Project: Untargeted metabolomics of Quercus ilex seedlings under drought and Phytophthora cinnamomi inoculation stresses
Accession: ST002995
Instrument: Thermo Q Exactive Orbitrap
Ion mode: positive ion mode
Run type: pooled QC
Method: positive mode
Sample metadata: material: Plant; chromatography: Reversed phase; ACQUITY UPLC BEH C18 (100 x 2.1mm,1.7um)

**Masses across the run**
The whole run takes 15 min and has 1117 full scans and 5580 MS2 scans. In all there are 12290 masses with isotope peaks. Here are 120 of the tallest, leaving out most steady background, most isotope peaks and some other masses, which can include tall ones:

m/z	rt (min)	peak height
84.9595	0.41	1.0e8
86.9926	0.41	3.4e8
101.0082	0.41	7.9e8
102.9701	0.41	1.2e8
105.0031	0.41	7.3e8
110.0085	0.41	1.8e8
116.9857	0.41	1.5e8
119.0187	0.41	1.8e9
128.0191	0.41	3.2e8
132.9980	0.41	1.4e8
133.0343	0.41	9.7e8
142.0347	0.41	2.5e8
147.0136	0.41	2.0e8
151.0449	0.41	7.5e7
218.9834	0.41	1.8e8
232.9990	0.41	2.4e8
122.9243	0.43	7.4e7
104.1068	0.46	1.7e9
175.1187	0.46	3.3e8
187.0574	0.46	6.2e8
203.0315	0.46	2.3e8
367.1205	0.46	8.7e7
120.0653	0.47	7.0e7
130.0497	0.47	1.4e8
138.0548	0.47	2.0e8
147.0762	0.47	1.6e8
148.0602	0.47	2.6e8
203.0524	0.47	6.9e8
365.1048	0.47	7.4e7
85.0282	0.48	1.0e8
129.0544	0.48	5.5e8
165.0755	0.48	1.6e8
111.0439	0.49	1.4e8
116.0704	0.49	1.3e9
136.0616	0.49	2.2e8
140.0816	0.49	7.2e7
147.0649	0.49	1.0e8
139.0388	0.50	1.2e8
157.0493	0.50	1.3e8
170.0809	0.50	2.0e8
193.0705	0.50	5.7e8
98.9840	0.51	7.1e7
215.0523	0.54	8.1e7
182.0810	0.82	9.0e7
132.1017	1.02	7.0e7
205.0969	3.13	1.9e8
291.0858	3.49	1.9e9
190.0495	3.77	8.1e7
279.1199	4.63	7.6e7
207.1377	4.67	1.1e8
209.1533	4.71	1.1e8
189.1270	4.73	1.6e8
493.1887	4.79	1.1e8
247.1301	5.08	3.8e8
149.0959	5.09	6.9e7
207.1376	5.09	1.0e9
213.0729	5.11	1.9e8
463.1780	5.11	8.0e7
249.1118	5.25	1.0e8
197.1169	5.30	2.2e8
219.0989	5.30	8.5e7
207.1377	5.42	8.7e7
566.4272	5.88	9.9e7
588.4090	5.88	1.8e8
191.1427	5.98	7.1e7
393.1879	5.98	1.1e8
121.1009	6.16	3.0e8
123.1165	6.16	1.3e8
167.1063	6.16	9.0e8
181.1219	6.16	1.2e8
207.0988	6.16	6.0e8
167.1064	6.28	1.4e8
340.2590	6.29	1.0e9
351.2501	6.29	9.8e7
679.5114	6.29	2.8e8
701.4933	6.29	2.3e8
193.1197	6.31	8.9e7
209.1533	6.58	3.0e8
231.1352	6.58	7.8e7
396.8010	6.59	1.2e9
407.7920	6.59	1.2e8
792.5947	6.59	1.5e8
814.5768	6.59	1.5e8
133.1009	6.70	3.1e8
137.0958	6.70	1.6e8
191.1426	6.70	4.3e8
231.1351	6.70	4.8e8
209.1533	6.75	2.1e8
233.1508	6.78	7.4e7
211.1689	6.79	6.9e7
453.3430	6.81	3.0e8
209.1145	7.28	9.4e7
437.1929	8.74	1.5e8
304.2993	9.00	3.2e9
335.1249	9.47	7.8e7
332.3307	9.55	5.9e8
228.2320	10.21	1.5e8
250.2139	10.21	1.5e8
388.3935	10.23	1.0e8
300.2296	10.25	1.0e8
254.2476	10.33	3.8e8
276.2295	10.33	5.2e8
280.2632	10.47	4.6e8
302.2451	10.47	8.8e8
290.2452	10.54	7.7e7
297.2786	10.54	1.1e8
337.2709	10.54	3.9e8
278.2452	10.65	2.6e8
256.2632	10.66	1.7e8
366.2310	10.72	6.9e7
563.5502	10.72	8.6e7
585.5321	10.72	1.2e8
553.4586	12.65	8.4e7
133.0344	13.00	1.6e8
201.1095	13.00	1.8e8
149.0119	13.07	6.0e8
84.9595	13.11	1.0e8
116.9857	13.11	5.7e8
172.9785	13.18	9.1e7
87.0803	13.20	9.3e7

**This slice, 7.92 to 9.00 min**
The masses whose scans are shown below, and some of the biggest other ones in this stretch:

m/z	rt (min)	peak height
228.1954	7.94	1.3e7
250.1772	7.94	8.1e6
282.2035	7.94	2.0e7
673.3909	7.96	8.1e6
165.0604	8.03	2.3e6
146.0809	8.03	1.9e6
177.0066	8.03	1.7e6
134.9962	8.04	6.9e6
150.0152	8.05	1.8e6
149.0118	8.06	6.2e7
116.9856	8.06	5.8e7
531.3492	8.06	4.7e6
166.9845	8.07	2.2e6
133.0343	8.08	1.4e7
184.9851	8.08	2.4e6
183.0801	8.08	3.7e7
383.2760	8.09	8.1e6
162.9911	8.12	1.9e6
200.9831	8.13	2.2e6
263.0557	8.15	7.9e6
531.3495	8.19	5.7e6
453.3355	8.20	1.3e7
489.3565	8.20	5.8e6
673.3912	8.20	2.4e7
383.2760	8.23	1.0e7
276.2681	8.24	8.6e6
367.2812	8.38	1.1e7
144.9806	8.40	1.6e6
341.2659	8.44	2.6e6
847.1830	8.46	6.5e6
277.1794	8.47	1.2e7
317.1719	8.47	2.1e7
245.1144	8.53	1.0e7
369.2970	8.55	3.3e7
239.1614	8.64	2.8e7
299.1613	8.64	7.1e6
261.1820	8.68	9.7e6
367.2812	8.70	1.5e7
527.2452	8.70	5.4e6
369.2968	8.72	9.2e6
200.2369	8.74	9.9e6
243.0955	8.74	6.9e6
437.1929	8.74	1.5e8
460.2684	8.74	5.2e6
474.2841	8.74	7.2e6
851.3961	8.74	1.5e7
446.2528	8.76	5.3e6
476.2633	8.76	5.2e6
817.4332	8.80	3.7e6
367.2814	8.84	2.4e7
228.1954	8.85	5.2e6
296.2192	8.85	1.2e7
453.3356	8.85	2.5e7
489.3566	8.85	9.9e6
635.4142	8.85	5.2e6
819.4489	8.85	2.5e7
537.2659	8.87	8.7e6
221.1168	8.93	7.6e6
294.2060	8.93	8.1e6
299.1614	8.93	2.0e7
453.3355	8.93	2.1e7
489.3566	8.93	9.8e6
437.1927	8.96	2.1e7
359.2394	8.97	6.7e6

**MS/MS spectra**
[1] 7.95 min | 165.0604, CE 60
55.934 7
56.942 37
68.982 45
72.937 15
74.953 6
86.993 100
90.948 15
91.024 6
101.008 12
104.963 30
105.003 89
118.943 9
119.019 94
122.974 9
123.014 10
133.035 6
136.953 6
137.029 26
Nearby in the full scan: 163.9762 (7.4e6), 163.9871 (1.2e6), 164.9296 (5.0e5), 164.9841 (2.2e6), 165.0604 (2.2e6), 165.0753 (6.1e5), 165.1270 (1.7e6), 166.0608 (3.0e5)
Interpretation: Reads as magnesium adduct ion (MgC4H13O5+). The spectrum may be mixed.

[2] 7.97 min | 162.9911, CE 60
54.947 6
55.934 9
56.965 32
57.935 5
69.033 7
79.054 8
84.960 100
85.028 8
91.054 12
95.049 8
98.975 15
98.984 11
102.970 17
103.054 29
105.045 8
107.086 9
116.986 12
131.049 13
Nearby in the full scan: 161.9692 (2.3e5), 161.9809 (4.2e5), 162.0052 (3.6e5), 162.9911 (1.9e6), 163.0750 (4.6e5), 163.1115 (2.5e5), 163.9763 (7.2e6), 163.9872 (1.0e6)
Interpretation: Reads as inorganic or metal-containing ion. This scan alone may not settle the call. The spectrum may be mixed.

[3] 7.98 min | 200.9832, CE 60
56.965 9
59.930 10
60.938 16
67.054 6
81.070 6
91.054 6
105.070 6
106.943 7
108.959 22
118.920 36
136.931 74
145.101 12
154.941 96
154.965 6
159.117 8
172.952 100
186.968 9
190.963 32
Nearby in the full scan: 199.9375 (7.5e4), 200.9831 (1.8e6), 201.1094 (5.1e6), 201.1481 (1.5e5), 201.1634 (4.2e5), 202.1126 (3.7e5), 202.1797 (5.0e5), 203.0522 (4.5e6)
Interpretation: Reads as inorganic or metal-containing ion. The spectrum may be mixed.

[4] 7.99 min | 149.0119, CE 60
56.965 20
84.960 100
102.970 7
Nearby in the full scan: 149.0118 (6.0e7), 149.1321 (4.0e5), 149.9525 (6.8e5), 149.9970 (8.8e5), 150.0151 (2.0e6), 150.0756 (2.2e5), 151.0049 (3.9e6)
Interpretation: Reads as calcium adduct ion (CaC3H9O4+).

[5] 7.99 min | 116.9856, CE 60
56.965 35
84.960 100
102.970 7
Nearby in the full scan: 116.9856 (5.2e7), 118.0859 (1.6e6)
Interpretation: Reads as inorganic or metal-containing ion.

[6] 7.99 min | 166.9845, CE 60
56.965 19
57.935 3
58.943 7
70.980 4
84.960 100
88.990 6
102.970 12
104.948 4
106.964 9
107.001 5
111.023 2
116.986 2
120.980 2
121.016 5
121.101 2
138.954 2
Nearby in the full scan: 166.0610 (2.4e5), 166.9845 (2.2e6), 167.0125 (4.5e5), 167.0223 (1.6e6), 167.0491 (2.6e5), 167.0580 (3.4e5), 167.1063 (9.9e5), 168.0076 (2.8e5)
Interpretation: Reads as inorganic or metal-containing ion. The spectrum may be mixed.

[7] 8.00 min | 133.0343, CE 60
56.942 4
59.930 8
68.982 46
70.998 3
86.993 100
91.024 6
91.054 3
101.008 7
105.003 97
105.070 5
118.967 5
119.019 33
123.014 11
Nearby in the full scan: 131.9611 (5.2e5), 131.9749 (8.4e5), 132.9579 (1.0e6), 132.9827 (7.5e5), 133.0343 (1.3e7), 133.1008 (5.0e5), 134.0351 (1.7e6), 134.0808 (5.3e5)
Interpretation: Reads as magnesium adduct ion (MgC3H9O4+).

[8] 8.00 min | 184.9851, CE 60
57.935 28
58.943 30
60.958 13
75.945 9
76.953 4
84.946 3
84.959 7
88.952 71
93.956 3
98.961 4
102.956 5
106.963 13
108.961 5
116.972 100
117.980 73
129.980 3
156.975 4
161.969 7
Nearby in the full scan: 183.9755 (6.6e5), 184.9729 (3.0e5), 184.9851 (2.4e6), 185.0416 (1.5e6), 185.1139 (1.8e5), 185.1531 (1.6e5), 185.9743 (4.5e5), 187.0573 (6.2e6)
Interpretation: Reads as inorganic or metal-containing ion. The spectrum may be mixed.

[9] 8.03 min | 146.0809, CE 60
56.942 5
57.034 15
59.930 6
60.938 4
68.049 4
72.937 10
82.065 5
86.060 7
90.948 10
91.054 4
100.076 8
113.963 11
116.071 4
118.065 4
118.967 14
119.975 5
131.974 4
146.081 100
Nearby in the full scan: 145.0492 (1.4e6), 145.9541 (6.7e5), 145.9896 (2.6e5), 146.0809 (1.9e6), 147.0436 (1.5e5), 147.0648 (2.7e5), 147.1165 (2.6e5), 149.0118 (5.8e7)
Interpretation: Composition C6H12NO3+; not identified further.

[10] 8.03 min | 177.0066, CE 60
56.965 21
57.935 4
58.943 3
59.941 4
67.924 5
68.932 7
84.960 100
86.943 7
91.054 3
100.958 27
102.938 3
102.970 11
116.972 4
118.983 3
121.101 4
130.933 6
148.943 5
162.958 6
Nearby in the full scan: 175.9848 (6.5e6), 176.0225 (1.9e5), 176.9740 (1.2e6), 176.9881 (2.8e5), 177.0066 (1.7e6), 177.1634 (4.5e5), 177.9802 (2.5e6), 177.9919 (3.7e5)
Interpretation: Reads as inorganic or metal-containing ion. The spectrum may be mixed.

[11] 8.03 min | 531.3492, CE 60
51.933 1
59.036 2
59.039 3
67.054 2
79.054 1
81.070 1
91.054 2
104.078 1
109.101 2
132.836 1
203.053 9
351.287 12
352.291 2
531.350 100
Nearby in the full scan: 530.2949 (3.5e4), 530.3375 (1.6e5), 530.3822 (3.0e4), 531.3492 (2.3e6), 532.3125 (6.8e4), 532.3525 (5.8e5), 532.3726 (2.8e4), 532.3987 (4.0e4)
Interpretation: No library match. Tentative formulas, best first: C26H52NaO9+, score 0.68. If right, neutral C26H52O9, [M+Na]+. Under C26H52NaO9+: assigned ions: 351.287 C20H40NaO3+, 203.053 C6H12NaO6+, 109.101 C8H13+, 91.054 C7H7+, 81.070 C6H9+, 79.054 C6H7+, 67.054 C5H7+. Mass differences fit C6H12O6 to 351.287.

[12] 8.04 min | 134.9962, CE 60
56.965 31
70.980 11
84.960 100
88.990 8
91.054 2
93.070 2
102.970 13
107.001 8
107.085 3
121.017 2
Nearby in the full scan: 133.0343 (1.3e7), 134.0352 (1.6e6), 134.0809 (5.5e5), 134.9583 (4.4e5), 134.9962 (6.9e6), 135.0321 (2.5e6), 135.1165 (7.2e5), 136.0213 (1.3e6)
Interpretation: Reads as calcium adduct ion (CaC2H7O4+).

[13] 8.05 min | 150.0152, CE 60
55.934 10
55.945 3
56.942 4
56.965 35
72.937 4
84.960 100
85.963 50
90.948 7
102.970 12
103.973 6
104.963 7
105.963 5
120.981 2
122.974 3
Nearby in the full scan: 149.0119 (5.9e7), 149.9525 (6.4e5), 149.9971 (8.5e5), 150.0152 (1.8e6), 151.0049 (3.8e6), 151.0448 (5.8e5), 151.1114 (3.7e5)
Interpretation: Reads as inorganic or metal-containing ion. The spectrum may be mixed.

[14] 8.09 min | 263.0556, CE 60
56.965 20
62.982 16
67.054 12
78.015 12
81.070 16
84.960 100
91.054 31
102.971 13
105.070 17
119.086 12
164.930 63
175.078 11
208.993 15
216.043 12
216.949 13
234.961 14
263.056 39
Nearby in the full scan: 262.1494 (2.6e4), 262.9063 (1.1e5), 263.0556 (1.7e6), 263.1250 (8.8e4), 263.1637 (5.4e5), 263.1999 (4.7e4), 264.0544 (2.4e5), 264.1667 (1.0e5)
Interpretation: Reads as inorganic or metal-containing ion.

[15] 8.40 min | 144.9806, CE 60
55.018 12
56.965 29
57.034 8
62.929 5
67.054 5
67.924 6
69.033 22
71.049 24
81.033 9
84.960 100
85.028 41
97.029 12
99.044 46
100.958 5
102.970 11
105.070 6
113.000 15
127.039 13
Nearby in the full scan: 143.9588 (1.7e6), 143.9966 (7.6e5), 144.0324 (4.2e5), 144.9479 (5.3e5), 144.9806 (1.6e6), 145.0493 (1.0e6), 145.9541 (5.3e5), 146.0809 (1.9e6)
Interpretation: Reads as inorganic or metal-containing ion. This scan alone may not settle the call. The spectrum may be mixed.

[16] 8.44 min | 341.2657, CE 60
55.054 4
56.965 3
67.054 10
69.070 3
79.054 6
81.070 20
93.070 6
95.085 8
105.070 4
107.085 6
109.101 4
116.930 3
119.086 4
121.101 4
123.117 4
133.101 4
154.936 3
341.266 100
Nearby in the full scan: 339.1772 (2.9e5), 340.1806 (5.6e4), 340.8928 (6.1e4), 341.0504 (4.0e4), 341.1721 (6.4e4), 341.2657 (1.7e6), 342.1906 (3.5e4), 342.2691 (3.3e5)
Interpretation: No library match. No confident formula. Low-mass fragments fit 133.101 C10H13+, 123.117 C9H15+, 121.101 C9H13+, 119.086 C9H11+, 109.101 C8H13+, 107.085 C8H11+, 105.070 C8H9+, 95.085 C7H11+, 93.070 C7H9+, 81.070 C6H9+, 79.054 C6H7+, 69.070 C5H9+, 67.054 C5H7+, 55.054 C4H7+.

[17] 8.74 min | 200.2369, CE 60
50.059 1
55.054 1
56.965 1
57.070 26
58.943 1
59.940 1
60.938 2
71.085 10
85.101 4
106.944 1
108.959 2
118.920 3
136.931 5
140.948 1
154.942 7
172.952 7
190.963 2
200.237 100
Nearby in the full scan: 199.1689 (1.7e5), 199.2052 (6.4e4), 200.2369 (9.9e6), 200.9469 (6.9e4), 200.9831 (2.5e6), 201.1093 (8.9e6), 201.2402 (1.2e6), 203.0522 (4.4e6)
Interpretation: Composition C13H30N+; not identified further. Class: Organonitrogen compounds.
Peak formulas, by exact mass: 200.237 = C13H30N+ (precursor); 85.101 = C6H13+ loss of C7H17N; 71.085 = C5H11+ loss of C8H19N; 57.070 = C4H9+ loss of C9H21N

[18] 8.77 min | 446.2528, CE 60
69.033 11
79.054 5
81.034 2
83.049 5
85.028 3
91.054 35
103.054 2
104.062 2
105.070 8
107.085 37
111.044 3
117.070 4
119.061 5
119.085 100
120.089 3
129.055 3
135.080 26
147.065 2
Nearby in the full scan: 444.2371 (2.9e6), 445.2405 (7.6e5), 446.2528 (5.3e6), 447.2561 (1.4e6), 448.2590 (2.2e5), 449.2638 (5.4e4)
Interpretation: Composition C25H36NO6+; not identified further.
Peak formulas, by exact mass: 135.080 = C9H11O+; 119.085 = C9H11+; 117.070 = C9H9+; 107.085 = C8H11+; 105.070 = C8H9+; 91.054 = C7H7+; 83.049 = C5H7O+; 79.054 = C6H7+; 69.033 = C4H5O+

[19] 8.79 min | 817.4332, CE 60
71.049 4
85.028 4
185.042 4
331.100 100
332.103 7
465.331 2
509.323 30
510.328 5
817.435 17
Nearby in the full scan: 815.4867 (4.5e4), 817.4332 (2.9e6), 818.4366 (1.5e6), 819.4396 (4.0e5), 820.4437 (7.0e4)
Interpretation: C42H66NaO14+; most likely C42H66O14 as [M+Na]+. No structure assigned. Class: Prenol lipids.
Peak formulas, by exact mass: 817.435 = C42H66NaO14+ (precursor); 509.323 = C30H46NaO5+; 331.100 = C12H20NaO9+

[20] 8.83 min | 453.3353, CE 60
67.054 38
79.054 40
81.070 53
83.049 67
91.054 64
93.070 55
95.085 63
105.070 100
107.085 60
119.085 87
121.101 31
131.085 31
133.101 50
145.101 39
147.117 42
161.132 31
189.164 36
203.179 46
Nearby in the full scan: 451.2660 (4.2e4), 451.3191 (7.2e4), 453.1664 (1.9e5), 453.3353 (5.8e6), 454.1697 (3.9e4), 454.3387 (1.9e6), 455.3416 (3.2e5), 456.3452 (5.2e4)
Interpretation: Composition C30H45O3+; not identified further. Class: Prenol lipids.
Peak formulas, by exact mass: 203.179 = C15H23+; 189.164 = C14H21+; 161.132 = C12H17+; 147.117 = C11H15+; 145.101 = C11H13+; 133.101 = C10H13+; 131.085 = C10H11+; 121.101 = C9H13+; 119.085 = C9H11+; 107.085 = C8H11+; 105.070 = C8H9+; 95.085 = C7H11+; 93.070 = C7H9+; 91.054 = C7H7+; 83.049 = C5H7O+; 81.070 = C6H9+; 79.054 = C6H7+; 67.054 = C5H7+

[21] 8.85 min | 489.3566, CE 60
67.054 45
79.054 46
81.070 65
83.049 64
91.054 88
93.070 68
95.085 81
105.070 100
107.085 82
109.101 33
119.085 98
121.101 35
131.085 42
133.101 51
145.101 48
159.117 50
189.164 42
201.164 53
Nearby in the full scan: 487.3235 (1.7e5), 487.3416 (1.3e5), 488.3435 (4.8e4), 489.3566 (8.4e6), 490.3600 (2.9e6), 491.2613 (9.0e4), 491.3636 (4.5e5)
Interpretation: Composition C30H49O5+; not identified further. Class: Prenol lipids.
Peak formulas, by exact mass: 201.164 = C15H21+; 189.164 = C14H21+; 159.117 = C12H15+; 145.101 = C11H13+; 133.101 = C10H13+; 131.085 = C10H11+; 121.101 = C9H13+; 119.085 = C9H11+; 109.101 = C8H13+; 107.085 = C8H11+; 105.070 = C8H9+; 95.085 = C7H11+; 93.070 = C7H9+; 91.054 = C7H7+; 83.049 = C5H7O+; 81.070 = C6H9+; 79.054 = C6H7+; 67.054 = C5H7+

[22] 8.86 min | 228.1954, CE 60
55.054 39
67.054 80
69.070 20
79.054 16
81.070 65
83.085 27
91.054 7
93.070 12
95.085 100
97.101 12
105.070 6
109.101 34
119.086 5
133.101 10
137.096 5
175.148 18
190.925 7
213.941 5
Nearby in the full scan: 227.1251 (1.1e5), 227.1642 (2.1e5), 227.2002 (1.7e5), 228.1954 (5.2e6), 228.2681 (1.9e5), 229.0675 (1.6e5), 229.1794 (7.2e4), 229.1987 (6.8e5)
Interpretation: Composition C13H26NO2+; not identified further.
Peak formulas, by exact mass: 175.148 = C13H19+ loss of 2 H2O + NH3; 133.101 = C10H13+; 119.086 = C9H11+; 109.101 = C8H13+ loss of C5H13NO2; 105.070 = C8H9+; 97.101 = C7H13+ loss of C6H13NO2; 95.085 = C7H11+ loss of C6H15NO2; 93.070 = C7H9+; 91.054 = C7H7+; 83.085 = C6H11+ loss of C7H15NO2; 81.070 = C6H9+ loss of C7H17NO2; 79.054 = C6H7+; 69.070 = C5H9+ loss of C8H17NO2; 67.054 = C5H7+ loss of C8H19NO2; 55.054 = C4H7+ loss of C9H19NO2

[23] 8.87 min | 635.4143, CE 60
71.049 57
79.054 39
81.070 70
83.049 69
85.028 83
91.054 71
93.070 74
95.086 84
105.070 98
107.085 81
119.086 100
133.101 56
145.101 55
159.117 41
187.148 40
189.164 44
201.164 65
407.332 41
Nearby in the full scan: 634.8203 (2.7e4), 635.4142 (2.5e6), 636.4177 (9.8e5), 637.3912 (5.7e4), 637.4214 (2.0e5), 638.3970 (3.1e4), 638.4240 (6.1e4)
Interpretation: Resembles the [M+H]+ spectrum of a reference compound (C=C(C)C(O)CCC(C)(O)C1(O)CCC2(C)C1C(OC(C)=O)CC1C3(C)CCC(OC(=O)CC(=O)O)C(C)(C)C3CCC12C, m/z 621.3997); the precursor differs by +CH2. (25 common, 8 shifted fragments) So [M+H]+ of C36H58O9. The scaffold is a hypothesis.
Peak formulas, by exact mass: 201.164 = C15H21+; 189.164 = C14H21+; 187.148 = C14H19+; 159.117 = C12H15+; 145.101 = C11H13+; 133.101 = C10H13+; 119.086 = C9H11+; 107.085 = C8H11+; 105.070 = C8H9+; 95.086 = C7H11+; 93.070 = C7H9+; 91.054 = C7H7+; 83.049 = C5H7O+; 81.070 = C6H9+; 79.054 = C6H7+

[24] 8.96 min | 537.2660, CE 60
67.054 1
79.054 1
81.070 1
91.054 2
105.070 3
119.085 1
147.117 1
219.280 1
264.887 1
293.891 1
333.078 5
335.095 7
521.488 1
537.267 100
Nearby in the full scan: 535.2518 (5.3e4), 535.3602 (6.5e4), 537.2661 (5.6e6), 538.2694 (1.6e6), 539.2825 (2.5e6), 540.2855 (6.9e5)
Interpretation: C26H42NaO10+; most likely C26H42O10 as [M+Na]+. No structure assigned. Class: Prenol lipids.
Peak formulas, by exact mass: 537.267 = C26H42NaO10+ (precursor); 335.095 = C11H20NaO10+; 333.078 = C11H18NaO10+; 147.117 = C11H15+; 119.085 = C9H11+; 105.070 = C8H9+; 91.054 = C7H7+; 81.070 = C6H9+; 79.054 = C6H7+; 67.054 = C5H7+

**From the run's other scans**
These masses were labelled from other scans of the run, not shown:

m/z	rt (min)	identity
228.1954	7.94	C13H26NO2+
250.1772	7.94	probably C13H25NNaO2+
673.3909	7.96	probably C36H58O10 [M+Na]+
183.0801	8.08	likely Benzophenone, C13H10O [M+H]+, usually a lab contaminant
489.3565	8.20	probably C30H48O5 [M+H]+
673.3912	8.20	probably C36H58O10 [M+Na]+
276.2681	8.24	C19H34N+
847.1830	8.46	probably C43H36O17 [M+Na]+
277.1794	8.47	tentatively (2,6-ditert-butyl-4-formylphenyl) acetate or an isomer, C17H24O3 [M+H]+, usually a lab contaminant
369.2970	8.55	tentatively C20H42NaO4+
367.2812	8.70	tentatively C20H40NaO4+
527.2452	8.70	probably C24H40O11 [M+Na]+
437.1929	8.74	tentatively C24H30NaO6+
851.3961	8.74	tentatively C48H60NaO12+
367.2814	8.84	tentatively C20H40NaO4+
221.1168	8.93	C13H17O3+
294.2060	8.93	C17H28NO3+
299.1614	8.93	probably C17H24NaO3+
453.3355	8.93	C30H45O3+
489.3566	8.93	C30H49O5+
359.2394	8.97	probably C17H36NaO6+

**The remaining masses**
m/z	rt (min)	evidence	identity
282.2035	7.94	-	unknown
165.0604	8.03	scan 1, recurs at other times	probably a magnesium adduct ion (perhaps background, or a peak's tail)
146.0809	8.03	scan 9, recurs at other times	probably C6H12NO3+ (perhaps background, or a peak's tail)
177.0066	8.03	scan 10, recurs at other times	probably an inorganic or metal-containing ion (perhaps background, or a peak's tail)
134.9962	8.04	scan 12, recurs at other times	probably a calcium adduct ion (perhaps background, or a peak's tail)
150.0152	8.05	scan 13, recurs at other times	probably an inorganic or metal-containing ion (perhaps background, or a peak's tail)
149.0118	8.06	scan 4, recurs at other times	probably a calcium adduct ion (perhaps background, or a peak's tail)
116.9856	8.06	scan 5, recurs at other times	probably an inorganic or metal-containing ion (perhaps background, or a peak's tail)
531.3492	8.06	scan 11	unknown
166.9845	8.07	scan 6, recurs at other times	probably an inorganic or metal-containing ion (perhaps background, or a peak's tail)
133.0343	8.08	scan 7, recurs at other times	probably a magnesium adduct ion (perhaps background, or a peak's tail)
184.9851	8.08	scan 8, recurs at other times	probably an inorganic or metal-containing ion (perhaps background, or a peak's tail)
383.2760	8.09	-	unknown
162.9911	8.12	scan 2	probably an inorganic or metal-containing ion
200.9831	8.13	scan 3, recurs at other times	probably an inorganic or metal-containing ion (perhaps background, or a peak's tail)
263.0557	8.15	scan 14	probably an inorganic or metal-containing ion
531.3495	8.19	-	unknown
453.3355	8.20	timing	probably [M+H-2H2O]+ of the molecule that gives 489.3565 (C30H48O5)
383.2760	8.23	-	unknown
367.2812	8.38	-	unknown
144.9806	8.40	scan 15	probably an inorganic or metal-containing ion
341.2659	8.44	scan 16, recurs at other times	unknown (perhaps background, or a peak's tail)
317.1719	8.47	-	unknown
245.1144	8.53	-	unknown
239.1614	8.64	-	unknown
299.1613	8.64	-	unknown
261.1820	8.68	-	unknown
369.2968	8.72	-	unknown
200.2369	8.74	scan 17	C13H30N+
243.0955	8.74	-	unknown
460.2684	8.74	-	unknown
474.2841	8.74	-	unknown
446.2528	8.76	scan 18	C25H36NO6+
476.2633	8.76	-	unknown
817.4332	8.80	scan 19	probably C42H66O14 [M+Na]+
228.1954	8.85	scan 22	C13H26NO2+
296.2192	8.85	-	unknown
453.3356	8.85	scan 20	C30H45O3+
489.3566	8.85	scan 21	C30H49O5+
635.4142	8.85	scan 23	probably C36H58O9 [M+H]+
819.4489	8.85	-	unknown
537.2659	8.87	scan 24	probably C26H42O10 [M+Na]+
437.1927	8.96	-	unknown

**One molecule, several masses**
- At 8.20 min, 2 masses probably come from one molecule, C30H48O5: 489.3565 [M+H]+ and 453.3355 [M+H-2H2O]+.